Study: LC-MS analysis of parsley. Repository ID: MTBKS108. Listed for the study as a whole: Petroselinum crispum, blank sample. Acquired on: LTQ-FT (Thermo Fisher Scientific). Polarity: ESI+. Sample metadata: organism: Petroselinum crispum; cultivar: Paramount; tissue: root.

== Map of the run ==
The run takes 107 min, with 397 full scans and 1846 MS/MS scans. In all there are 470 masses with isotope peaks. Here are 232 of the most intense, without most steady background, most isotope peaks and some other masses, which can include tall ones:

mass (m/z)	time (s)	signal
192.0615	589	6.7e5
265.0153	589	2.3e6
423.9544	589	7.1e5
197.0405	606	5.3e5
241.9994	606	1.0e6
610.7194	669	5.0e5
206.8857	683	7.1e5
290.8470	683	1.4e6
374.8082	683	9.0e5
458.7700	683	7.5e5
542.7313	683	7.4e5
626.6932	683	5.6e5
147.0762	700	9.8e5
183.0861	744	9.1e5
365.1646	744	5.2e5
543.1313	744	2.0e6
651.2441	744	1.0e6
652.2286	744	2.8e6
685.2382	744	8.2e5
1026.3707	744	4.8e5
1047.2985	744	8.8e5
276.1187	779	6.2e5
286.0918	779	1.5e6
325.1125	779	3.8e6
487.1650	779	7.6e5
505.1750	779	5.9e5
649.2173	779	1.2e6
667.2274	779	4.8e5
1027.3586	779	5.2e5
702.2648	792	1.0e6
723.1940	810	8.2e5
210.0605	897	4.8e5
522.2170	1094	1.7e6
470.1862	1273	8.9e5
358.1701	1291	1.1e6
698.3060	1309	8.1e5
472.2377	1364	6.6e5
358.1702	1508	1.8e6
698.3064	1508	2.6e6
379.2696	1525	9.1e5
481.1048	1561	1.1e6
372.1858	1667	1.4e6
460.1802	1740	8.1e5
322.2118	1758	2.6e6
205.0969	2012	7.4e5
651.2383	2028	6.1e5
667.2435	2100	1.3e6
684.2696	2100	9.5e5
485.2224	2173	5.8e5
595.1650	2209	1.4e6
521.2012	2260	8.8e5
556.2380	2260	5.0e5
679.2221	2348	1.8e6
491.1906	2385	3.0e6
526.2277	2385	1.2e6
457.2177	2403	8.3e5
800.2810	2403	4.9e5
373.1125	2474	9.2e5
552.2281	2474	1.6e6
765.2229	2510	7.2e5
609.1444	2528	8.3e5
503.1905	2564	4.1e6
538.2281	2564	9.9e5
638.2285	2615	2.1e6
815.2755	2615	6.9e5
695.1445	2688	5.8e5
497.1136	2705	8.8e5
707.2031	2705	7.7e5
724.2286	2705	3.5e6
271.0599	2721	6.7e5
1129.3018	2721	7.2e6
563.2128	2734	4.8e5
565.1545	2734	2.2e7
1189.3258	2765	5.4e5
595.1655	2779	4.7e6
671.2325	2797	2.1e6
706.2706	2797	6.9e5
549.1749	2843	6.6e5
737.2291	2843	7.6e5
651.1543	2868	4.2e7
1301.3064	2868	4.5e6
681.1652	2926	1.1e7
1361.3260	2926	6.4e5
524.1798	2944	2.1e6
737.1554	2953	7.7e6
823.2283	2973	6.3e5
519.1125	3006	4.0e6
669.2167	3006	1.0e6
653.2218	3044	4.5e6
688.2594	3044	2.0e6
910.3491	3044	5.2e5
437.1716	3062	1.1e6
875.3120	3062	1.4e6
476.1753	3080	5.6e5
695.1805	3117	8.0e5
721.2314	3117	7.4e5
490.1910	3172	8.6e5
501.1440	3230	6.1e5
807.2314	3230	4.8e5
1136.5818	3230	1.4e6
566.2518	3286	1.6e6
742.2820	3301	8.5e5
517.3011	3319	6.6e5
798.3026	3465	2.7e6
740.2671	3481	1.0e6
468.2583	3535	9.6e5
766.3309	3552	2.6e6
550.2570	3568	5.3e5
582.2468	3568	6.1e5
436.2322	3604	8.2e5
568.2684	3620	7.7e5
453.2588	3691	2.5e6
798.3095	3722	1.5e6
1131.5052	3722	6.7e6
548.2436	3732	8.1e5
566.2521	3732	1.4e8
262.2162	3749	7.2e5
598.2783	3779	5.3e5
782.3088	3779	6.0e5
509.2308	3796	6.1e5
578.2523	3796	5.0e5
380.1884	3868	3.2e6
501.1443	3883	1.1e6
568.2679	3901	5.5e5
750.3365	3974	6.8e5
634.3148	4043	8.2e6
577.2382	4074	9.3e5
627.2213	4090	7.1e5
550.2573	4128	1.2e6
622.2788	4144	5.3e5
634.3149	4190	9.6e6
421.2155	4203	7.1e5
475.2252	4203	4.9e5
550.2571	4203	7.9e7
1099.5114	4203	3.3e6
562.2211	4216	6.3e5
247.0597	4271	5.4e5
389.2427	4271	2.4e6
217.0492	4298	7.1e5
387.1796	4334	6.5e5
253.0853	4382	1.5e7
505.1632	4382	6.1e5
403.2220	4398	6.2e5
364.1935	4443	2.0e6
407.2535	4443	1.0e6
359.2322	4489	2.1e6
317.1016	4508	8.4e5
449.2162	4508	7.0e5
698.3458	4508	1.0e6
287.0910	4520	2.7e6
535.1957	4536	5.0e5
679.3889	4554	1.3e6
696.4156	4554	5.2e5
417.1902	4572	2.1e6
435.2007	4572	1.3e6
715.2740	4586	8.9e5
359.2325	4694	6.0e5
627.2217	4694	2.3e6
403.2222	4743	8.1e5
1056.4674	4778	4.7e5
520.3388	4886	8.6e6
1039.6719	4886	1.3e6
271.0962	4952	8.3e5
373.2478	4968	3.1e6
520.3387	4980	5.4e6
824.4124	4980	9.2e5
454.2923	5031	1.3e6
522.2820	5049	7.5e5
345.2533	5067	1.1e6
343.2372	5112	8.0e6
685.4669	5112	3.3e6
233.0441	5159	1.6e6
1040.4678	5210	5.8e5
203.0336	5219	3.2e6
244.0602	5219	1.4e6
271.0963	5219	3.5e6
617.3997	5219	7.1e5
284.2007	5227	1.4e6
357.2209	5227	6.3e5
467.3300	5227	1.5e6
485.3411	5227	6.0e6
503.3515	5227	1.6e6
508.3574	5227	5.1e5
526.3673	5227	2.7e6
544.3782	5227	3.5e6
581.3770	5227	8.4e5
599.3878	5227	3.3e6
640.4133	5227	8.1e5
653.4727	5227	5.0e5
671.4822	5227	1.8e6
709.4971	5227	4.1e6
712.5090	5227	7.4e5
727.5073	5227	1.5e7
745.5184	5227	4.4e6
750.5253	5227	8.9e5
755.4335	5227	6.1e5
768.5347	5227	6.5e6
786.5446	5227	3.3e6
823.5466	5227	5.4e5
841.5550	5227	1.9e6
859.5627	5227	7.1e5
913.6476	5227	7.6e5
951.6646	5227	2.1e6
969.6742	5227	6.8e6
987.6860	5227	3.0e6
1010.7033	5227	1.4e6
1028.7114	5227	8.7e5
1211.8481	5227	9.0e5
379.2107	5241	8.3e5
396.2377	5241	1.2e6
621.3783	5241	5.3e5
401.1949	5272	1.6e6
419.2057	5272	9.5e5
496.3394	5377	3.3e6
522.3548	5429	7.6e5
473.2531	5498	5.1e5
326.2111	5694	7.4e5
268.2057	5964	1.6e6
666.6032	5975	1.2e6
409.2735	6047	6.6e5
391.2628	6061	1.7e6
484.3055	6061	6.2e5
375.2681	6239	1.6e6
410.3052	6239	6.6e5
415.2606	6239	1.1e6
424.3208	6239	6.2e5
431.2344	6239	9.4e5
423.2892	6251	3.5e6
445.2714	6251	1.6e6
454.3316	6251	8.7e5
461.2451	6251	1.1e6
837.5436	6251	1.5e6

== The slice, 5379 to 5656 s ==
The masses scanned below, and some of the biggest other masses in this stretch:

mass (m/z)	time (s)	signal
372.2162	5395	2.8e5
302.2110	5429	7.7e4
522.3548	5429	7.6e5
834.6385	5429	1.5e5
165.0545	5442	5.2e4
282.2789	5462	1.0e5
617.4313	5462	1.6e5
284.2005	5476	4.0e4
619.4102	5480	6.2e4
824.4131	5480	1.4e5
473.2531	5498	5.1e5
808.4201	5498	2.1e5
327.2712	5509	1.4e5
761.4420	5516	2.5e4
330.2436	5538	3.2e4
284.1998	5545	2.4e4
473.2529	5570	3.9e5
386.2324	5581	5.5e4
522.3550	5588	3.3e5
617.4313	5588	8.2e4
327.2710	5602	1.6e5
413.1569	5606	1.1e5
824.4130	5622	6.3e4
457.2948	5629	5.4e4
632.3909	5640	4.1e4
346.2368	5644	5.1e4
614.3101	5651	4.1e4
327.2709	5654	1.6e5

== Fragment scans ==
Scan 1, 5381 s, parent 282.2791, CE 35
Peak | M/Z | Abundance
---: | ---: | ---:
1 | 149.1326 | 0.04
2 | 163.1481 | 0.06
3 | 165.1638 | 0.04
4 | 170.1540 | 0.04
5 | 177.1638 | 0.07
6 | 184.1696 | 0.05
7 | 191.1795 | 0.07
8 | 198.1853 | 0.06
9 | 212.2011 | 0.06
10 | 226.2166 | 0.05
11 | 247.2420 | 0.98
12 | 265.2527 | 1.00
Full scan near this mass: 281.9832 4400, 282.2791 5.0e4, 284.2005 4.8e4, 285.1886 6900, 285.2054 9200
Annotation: Ion formula C18H36NO+; adduct and structure open. (p = 1.00).
Annotated peaks: 184.1696 C11H22NO+ (loss of C7H14); 198.1853 C12H24NO+ (loss of C6H12); 212.2011 C13H26NO+ (loss of C5H10); 226.2166 C14H28NO+ (loss of C4H8); 247.2420 C18H31+ (loss of H2O + NH3); 265.2527 C18H33O+ (loss of NH3)

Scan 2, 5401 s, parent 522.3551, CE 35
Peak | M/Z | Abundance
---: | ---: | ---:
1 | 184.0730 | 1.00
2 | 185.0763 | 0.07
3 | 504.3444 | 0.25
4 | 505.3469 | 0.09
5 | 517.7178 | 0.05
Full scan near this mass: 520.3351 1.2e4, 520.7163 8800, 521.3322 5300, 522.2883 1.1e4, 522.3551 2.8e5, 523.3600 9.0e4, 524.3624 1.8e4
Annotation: Ion formula C26H53NO7P+; adduct and structure open. (p = 0.98). Likely class: Glycerophospholipids. A better scan would help confirm this.
Annotated peaks: 184.0730 C5H15NO4P+; 504.3444 C26H51NO6P+ (loss of H2O)

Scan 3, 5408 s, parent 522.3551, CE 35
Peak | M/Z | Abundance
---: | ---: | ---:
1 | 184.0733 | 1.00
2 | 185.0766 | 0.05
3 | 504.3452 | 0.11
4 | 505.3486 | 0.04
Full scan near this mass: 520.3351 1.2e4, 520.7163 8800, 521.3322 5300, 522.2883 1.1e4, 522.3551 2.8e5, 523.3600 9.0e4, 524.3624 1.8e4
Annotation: Ion formula C26H53NO7P+; adduct and structure open. (p = 1.00).
Annotated peaks: 184.0733 C5H15NO4P+; 504.3452 C26H51NO6P+ (loss of H2O)

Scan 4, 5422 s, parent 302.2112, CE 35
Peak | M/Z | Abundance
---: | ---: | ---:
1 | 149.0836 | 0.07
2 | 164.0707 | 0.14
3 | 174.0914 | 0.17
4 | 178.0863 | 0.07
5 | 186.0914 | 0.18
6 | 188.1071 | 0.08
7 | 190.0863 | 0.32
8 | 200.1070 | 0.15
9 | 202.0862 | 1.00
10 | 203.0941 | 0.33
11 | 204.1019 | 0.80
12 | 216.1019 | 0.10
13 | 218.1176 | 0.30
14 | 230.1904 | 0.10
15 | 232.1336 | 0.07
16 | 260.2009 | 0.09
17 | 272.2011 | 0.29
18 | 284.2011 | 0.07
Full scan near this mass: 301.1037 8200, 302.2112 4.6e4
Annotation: Likely formula C19H27NO2 ([M+H]+, ion C19H28NO2+). (p = 0.83).
Annotated peaks: 164.0707 C9H10NO2+; 174.0914 C11H12NO+; 178.0863 C10H12NO2+; 186.0914 C12H12NO+; 188.1071 C12H14NO+; 190.0863 C11H12NO2+; 200.1070 C13H14NO+; 202.0862 C12H12NO2+; 203.0941 C12H13NO2+•; 204.1019 C12H14NO2+ (loss of C7H14); 216.1019 C13H14NO2+ (loss of C6H14); 218.1176 C13H16NO2+ (loss of C6H12); 230.1904 C16H24N+ (loss of C3H4O2); 232.1336 C14H18NO2+ (loss of C5H10); 260.2009 C17H26NO+ (loss of C2H2O); 272.2011 C18H26NO+ (loss of CH2O); 284.2011 C19H26NO+ (loss of H2O)

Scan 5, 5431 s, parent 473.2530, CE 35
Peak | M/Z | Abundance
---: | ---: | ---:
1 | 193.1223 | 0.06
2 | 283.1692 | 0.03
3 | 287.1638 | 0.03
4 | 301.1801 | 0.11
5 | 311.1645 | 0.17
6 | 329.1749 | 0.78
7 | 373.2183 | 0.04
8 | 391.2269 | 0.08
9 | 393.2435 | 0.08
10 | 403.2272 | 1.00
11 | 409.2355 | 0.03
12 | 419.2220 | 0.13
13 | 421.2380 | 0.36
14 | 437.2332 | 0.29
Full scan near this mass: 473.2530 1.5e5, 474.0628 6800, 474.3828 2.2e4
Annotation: Best ion formula, uncertain: C27H37O7+. (p = 0.68).
Annotated peaks: 193.1223 C12H17O2+; 301.1801 C19H25O3+; 311.1645 C20H23O3+; 329.1749 C20H25O4+; 391.2269 C26H31O3+; 393.2435 C26H33O3+ (loss of CH4O4); 419.2220 C27H31O4+ (loss of 3 H2O); 437.2332 C27H33O5+ (loss of 2 H2O)

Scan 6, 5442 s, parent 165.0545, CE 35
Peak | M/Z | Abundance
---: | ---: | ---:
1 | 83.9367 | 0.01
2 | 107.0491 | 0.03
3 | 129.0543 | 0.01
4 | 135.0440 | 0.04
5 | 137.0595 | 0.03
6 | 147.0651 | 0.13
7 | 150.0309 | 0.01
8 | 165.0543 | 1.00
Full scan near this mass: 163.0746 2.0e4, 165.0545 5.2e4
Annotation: Best ion formula, uncertain: C9H9O3+.

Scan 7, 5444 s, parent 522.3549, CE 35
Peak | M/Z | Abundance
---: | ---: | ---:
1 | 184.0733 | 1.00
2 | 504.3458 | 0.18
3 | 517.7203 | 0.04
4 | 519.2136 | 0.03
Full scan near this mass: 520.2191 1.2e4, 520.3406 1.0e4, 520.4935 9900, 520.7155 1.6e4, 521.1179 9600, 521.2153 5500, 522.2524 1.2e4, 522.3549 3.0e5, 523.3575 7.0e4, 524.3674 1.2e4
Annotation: Ion formula C26H53NO7P+; adduct and structure open. (p = 0.99).
Annotated peaks: 184.0733 C5H15NO4P+; 504.3458 C26H51NO6P+ (loss of H2O)

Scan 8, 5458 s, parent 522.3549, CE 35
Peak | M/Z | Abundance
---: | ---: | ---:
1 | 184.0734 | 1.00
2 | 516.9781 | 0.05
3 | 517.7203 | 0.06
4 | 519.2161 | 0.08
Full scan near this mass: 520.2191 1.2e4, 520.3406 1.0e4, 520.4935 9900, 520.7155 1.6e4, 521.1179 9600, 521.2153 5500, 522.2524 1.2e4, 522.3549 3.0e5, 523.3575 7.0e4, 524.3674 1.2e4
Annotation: Formula candidates: C26H53NO7P+ 0.27. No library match.

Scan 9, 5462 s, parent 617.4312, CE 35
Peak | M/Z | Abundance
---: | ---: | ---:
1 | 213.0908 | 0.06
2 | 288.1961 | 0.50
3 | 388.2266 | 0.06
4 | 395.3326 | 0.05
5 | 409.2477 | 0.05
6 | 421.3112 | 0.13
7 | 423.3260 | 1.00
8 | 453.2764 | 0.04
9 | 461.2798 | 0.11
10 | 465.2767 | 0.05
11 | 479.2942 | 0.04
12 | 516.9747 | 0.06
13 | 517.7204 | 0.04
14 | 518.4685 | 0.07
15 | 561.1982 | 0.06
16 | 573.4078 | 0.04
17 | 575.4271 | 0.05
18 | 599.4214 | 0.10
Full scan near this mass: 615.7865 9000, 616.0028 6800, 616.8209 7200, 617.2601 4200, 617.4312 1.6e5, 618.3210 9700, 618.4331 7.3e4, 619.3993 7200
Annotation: Formula candidates: C39H57N2O4+ 0.81. Top candidate: [M+H]+ of C39H56N2O4. Assuming C39H57N2O4+: assigned ions: 599.4214 C39H55N2O3+, 573.4078 C37H53N2O3+, 465.2767 C28H37N2O4+, 461.2798 C29H37N2O3+, 453.2764 C27H37N2O4+, 423.3260 C29H43O2+, 421.3112 C29H41O2+, 409.2477 C25H33N2O3+, 395.3326 C28H43O+, 388.2266 C26H30NO2+, 288.1961 C18H26NO2+, 213.0908 C14H13O2+. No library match.

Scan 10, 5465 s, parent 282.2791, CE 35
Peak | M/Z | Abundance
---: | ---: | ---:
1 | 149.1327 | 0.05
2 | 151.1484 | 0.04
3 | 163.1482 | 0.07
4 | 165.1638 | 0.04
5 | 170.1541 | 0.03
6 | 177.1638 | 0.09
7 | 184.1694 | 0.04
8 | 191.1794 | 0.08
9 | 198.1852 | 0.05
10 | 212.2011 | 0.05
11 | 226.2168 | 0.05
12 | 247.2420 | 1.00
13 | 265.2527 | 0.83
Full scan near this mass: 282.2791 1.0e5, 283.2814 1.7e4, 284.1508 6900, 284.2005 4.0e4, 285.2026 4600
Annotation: Ion formula C18H36NO+; adduct and structure open. (p = 1.00).
Annotated peaks: 149.1327 C11H17+; 184.1694 C11H22NO+ (loss of C7H14); 198.1852 C12H24NO+ (loss of C6H12); 212.2011 C13H26NO+ (loss of C5H10); 226.2168 C14H28NO+ (loss of C4H8); 247.2420 C18H31+ (loss of H2O + NH3); 265.2527 C18H33O+ (loss of NH3)

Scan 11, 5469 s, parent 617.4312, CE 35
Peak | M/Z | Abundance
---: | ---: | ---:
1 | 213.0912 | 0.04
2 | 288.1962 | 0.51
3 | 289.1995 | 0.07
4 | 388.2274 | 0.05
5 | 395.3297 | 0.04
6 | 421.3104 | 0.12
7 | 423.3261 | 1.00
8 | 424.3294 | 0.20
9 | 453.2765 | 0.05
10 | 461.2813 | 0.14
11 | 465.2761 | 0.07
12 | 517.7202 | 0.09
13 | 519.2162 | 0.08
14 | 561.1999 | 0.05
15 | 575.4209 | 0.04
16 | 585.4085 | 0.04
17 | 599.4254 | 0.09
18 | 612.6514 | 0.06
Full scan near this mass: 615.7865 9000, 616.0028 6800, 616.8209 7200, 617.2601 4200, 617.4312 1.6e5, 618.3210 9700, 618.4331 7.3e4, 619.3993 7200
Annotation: Formula candidates: C39H57N2O4+ 0.40. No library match.

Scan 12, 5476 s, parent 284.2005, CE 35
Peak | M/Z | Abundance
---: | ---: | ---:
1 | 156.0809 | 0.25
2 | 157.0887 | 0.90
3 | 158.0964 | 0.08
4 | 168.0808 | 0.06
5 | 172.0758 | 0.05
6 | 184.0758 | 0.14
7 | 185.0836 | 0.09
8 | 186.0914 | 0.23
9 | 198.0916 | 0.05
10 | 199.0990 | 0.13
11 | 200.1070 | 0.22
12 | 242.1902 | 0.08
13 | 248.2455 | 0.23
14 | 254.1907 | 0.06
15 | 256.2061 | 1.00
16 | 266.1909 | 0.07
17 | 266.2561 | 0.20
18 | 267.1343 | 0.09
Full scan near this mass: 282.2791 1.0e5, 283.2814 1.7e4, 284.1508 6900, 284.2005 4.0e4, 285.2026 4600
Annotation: Ion formula C19H26NO+; adduct and structure open. (p = 0.94).
Annotated peaks: 156.0809 C11H10N+; 157.0887 C11H11N+•; 158.0964 C11H12N+; 168.0808 C12H10N+; 172.0758 C11H10NO+; 184.0758 C12H10NO+; 186.0914 C12H12NO+ (loss of C7H14); 198.0916 C13H12NO+ (loss of C6H14); 199.0990 C13H13NO+•; 200.1070 C13H14NO+ (loss of C6H12); 242.1902 C17H24N+ (loss of C2H2O); 254.1907 C18H24N+ (loss of CH2O); 256.2061 C18H26N+ (loss of CO); 266.1909 C19H24N+ (loss of H2O)

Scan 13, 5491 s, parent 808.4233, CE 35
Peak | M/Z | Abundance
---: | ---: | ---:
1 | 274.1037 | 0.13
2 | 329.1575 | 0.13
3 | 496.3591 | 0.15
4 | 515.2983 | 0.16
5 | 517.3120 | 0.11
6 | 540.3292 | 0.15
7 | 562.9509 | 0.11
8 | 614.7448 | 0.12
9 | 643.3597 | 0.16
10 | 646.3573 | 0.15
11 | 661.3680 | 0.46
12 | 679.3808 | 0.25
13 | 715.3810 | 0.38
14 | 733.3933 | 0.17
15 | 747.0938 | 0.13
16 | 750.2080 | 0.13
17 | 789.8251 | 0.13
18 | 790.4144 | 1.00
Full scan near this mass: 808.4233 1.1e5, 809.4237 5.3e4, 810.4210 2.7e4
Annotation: Neutral losses: H2O to 790.4144, C2H5NO2 to 733.3933, C5H7NO3 to 679.3808. No formula scored well. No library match.

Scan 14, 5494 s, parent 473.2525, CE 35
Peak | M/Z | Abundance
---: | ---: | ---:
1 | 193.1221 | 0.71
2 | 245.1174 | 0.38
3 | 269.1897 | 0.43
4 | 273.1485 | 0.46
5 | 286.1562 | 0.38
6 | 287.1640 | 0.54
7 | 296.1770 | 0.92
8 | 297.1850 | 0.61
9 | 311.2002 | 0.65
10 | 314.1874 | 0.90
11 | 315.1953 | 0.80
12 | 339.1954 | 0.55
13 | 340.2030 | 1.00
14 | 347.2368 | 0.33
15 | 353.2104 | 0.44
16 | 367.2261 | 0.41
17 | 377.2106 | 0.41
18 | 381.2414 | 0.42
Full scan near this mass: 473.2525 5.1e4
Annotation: Best ion formula, uncertain: C27H37O7+. (p = 0.84).
Annotated peaks: 193.1221 C12H17O2+; 245.1174 C15H17O3+; 269.1897 C19H25O+; 273.1485 C17H21O3+; 286.1562 C18H22O3+•; 287.1640 C18H23O3+; 296.1770 C20H24O2+•; 297.1850 C20H25O2+; 311.2002 C21H27O2+; 314.1874 C20H26O3+•; 315.1953 C20H27O3+; 339.1954 C22H27O3+; 340.2030 C22H28O3+•; 347.2368 C25H31O+; 353.2104 C23H29O3+; 367.2261 C24H31O3+; 377.2106 C25H29O3+; 381.2414 C25H33O3+ (loss of C2H4O4)

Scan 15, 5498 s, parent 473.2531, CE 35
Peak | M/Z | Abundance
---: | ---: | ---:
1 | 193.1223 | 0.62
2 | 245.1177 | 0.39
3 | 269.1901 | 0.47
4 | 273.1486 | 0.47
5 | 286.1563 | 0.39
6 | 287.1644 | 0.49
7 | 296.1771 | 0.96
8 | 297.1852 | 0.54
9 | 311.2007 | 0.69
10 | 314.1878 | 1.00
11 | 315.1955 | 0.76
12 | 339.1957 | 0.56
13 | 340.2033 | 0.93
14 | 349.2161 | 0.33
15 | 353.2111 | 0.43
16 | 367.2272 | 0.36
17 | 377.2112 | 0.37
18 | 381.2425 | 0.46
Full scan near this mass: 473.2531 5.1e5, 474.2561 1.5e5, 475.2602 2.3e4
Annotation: Best ion formula, uncertain: C27H37O7+. (p = 0.84).
Annotated peaks: 193.1223 C12H17O2+; 245.1177 C15H17O3+; 269.1901 C19H25O+; 273.1486 C17H21O3+; 286.1563 C18H22O3+•; 287.1644 C18H23O3+; 296.1771 C20H24O2+•; 297.1852 C20H25O2+; 311.2007 C21H27O2+; 314.1878 C20H26O3+•; 315.1955 C20H27O3+; 339.1957 C22H27O3+; 340.2033 C22H28O3+•; 349.2161 C24H29O2+; 353.2111 C23H29O3+; 367.2272 C24H31O3+; 377.2112 C25H29O3+; 381.2425 C25H33O3+ (loss of C2H4O4)

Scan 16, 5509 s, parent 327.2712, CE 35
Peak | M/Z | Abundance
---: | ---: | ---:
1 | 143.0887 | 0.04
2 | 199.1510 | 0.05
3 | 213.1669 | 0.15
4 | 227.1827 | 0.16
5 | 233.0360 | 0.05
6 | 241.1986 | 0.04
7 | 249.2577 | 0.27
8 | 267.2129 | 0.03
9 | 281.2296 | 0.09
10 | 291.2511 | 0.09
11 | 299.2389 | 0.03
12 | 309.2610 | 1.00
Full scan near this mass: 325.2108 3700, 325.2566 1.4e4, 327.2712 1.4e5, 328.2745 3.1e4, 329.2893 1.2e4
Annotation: Neutral losses: H2O to 309.2610. Formula candidates: C20H39OS+ 0.22. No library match.

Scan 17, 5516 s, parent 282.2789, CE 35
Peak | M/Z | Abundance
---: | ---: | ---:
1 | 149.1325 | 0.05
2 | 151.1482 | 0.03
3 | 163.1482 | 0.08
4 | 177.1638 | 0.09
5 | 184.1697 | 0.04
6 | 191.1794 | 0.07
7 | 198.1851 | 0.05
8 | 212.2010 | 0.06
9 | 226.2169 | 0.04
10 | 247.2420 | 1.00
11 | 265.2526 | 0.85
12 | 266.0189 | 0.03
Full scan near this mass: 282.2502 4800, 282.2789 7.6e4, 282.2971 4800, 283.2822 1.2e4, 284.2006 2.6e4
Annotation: Ion formula C18H36NO+; adduct and structure open. (p = 1.00).
Annotated peaks: 149.1325 C11H17+; 198.1851 C12H24NO+ (loss of C6H12); 212.2010 C13H26NO+ (loss of C5H10); 226.2169 C14H28NO+ (loss of C4H8); 247.2420 C18H31+ (loss of H2O + NH3); 265.2526 C18H33O+ (loss of NH3)

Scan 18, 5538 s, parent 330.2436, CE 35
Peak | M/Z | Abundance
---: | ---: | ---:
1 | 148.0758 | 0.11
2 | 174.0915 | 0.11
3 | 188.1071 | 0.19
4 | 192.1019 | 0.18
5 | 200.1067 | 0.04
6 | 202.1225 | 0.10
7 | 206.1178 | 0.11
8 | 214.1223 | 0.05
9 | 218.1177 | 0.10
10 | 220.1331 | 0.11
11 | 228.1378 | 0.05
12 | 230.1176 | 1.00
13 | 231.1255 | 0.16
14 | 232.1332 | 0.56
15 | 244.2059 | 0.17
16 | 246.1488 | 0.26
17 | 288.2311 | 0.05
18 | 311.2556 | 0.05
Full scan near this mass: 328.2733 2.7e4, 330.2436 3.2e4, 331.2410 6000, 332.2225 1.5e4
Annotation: Best ion formula, uncertain: C21H32NO2+. (p = 0.59).
Annotated peaks: 148.0758 C9H10NO+; 174.0915 C11H12NO+; 188.1071 C12H14NO+; 192.1019 C11H14NO2+; 200.1067 C13H14NO+; 202.1225 C13H16NO+; 206.1178 C12H16NO2+; 214.1223 C14H16NO+; 218.1177 C13H16NO2+; 220.1331 C13H18NO2+; 228.1378 C15H18NO+; 230.1176 C14H16NO2+; 231.1255 C14H17NO2+•; 232.1332 C14H18NO2+ (loss of C7H14); 244.2059 C17H26N+ (loss of C4H6O2); 246.1488 C15H20NO2+ (loss of C6H12); 288.2311 C19H30NO+ (loss of C2H2O)

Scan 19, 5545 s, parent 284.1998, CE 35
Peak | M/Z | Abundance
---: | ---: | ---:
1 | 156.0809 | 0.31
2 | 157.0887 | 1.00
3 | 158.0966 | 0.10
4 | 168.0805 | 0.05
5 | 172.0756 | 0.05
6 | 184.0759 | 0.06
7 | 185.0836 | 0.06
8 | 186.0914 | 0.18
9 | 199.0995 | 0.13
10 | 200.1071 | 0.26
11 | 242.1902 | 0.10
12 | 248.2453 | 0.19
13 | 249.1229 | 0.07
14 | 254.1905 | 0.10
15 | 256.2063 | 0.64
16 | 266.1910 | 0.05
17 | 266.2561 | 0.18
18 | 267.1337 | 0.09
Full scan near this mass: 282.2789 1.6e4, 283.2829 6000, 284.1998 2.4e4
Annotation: Ion formula C19H26NO+; adduct and structure open. (p = 0.94).
Annotated peaks: 156.0809 C11H10N+; 157.0887 C11H11N+•; 158.0966 C11H12N+; 168.0805 C12H10N+; 172.0756 C11H10NO+; 184.0759 C12H10NO+; 186.0914 C12H12NO+ (loss of C7H14); 199.0995 C13H13NO+•; 200.1071 C13H14NO+ (loss of C6H12); 242.1902 C17H24N+ (loss of C2H2O); 254.1905 C18H24N+ (loss of CH2O); 256.2063 C18H26N+ (loss of CO); 266.1910 C19H24N+ (loss of H2O)

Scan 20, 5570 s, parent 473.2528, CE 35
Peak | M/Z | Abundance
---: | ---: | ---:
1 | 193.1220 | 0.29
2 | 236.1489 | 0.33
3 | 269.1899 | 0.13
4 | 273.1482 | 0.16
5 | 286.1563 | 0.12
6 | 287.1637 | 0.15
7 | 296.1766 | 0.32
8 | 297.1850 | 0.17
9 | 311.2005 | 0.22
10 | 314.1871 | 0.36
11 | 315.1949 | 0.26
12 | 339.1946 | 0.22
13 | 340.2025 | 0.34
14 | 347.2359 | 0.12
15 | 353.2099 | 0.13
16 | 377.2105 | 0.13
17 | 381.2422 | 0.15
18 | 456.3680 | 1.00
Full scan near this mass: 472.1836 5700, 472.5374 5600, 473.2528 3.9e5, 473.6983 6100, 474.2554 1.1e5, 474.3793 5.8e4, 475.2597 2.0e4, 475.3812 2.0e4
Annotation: Best ion formula, uncertain: C27H37O7+. (p = 0.84).
Annotated peaks: 193.1220 C12H17O2+; 269.1899 C19H25O+; 273.1482 C17H21O3+; 286.1563 C18H22O3+•; 287.1637 C18H23O3+; 296.1766 C20H24O2+•; 297.1850 C20H25O2+; 311.2005 C21H27O2+; 314.1871 C20H26O3+•; 315.1949 C20H27O3+; 339.1946 C22H27O3+; 340.2025 C22H28O3+•; 347.2359 C25H31O+; 353.2099 C23H29O3+; 377.2105 C25H29O3+; 381.2422 C25H33O3+ (loss of C2H4O4)

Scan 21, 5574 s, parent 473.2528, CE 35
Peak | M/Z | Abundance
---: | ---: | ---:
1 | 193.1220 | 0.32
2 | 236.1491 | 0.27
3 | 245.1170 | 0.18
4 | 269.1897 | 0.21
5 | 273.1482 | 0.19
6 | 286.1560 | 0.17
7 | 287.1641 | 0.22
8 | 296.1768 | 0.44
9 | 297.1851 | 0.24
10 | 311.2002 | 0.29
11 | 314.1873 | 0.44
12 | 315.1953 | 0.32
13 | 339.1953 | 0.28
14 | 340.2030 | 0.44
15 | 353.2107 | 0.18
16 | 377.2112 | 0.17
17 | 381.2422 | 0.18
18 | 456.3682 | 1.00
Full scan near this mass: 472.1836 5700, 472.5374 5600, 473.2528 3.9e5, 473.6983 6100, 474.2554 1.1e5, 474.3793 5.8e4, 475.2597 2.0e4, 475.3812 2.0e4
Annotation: Best ion formula, uncertain: C27H37O7+. (p = 0.84).
Annotated peaks: 193.1220 C12H17O2+; 245.1170 C15H17O3+; 269.1897 C19H25O+; 273.1482 C17H21O3+; 286.1560 C18H22O3+•; 287.1641 C18H23O3+; 296.1768 C20H24O2+•; 297.1851 C20H25O2+; 311.2002 C21H27O2+; 314.1873 C20H26O3+•; 315.1953 C20H27O3+; 339.1953 C22H27O3+; 340.2030 C22H28O3+•; 353.2107 C23H29O3+; 377.2112 C25H29O3+; 381.2422 C25H33O3+ (loss of C2H4O4)

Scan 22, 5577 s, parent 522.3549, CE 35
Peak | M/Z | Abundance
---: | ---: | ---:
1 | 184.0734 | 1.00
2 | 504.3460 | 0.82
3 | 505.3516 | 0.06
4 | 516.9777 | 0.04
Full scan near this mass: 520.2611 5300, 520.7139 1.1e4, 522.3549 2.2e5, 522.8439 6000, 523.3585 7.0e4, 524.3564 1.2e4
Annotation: Ion formula C26H53NO7P+; adduct and structure open. (p = 1.00).
Annotated peaks: 184.0734 C5H15NO4P+; 504.3460 C26H51NO6P+ (loss of H2O)

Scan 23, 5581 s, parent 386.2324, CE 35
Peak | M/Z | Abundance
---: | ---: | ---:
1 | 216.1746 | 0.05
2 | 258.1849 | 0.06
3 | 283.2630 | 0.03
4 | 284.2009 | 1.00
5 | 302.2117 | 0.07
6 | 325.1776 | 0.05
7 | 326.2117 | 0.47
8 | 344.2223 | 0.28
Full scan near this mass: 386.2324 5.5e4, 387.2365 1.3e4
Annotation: Ion formula C23H32NO4+; adduct and structure open. (p = 0.96).
Annotated peaks: 216.1746 C15H22N+; 258.1849 C17H24NO+; 284.2009 C19H26NO+; 302.2117 C19H28NO2+ (loss of C4H4O2); 326.2117 C21H28NO2+ (loss of C2H4O2); 344.2223 C21H30NO3+ (loss of C2H2O)

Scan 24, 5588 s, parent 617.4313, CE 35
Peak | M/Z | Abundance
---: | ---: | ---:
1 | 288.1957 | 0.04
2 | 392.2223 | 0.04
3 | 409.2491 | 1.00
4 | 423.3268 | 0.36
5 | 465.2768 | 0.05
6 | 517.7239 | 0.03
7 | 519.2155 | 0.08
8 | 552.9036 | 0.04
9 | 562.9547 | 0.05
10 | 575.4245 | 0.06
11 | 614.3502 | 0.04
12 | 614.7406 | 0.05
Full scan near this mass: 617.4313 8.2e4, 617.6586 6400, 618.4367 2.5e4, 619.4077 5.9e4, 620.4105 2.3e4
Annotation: Formula candidates: C39H57N2O4+ 0.33. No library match.

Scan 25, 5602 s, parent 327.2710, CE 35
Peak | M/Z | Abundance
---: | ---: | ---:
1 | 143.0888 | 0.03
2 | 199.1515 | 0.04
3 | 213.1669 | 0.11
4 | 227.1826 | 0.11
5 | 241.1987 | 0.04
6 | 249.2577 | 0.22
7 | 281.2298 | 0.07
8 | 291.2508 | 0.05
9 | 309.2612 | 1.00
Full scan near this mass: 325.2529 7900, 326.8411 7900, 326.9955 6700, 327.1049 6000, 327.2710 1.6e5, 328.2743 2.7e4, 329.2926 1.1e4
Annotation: Neutral losses: H2O to 309.2612. Formula candidates: C20H39OS+ 0.63. Assuming C20H39OS+: fragments: 309.2612 C20H37S+, 281.2298 C18H33S+, 249.2577 C18H33+, 227.1826 C14H27S+, 213.1669 C13H25S+. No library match.

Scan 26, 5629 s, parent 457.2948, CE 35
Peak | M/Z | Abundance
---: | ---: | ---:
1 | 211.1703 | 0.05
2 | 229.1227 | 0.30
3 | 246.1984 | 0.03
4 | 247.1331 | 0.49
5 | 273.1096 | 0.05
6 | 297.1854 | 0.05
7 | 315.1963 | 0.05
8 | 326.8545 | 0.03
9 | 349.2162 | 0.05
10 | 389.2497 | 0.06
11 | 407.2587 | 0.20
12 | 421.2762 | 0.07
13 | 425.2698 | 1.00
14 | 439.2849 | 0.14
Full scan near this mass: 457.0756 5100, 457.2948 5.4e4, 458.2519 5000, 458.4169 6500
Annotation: Ion formula C28H41O5+; adduct and structure open. (p = 0.95).
Annotated peaks: 211.1703 C13H23O2+; 229.1227 C15H17O2+; 247.1331 C15H19O3+; 297.1854 C20H25O2+; 315.1963 C20H27O3+; 407.2587 C27H35O3+; 425.2698 C27H37O4+ (loss of CH4O); 439.2849 C28H39O4+ (loss of H2O)

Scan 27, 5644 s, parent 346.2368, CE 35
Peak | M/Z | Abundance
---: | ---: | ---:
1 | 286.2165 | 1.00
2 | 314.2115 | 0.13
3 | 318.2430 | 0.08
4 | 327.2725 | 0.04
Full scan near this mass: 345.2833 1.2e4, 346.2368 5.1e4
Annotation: Ion formula C21H32NO3+; adduct and structure open. (p = 0.95).
Chance of each structure for C21H31NO3 [M+H]+: COC(=O)C1CCCC2C3CCC4NC(=O)C=CC4(C)C3CCC12C (15%); CC=CCCCCCCCCC=CC=Cc1cc(CC(=O)OC)no1 (in silico) (8%); COC(=O)C1=CC2(C)C3CCC4(C)CCCC4C3CCC2N(C)C1=O (7%); COC(=O)C1(C)CCCC2(C)C3CCC4CC3(C=C4C=NO)CCC12 (4%); not listed (66%)
Annotated peaks: 286.2165 C19H28NO+ (loss of C2H4O2); 314.2115 C20H28NO2+ (loss of CH4O); 318.2430 C20H32NO2+ (loss of CO)

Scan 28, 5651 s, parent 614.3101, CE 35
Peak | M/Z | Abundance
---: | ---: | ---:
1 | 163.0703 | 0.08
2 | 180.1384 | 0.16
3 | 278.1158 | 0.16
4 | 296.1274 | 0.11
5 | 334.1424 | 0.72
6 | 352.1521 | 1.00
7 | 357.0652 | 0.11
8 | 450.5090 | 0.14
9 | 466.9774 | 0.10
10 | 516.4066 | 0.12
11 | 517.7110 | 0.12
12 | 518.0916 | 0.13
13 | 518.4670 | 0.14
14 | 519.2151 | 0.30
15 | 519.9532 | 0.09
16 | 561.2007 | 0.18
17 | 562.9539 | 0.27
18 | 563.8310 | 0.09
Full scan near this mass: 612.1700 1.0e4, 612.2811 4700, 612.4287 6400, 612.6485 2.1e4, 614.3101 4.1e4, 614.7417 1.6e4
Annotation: Formula candidates: C30H49NO10P+ 0.16. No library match.

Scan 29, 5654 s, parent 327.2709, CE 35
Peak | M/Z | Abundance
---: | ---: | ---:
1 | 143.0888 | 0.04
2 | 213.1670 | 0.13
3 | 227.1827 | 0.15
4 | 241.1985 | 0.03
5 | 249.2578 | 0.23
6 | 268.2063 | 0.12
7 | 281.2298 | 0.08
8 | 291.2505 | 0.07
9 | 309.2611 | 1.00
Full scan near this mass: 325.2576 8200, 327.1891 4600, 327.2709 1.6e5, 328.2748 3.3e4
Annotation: Neutral losses: H2O to 309.2611. Formula candidates: C20H39OS+ 0.11. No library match.

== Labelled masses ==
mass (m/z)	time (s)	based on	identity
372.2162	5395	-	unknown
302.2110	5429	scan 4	probably C19H27NO2 [M+H]+
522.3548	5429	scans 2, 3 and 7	probably C26H53NO7P+
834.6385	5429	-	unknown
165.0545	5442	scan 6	tentatively C9H9O3+
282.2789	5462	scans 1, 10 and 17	C18H36NO+
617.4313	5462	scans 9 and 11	unknown
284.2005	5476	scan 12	C19H26NO+
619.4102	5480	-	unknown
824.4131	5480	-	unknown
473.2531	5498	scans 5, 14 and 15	tentatively C27H37O7+
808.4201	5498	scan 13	unknown
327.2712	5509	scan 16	unknown
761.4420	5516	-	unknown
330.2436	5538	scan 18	tentatively C21H32NO2+
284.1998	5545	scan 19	C19H26NO+
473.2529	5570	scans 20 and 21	tentatively C27H37O7+
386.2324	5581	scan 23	C23H32NO4+
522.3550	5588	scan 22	C26H53NO7P+
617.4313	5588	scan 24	unknown
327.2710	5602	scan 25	unknown
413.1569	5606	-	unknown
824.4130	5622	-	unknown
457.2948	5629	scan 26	C28H41O5+
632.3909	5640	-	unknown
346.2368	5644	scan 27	C21H32NO3+
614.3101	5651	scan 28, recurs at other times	unknown (perhaps background, or a peak's tail)
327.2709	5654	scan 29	unknown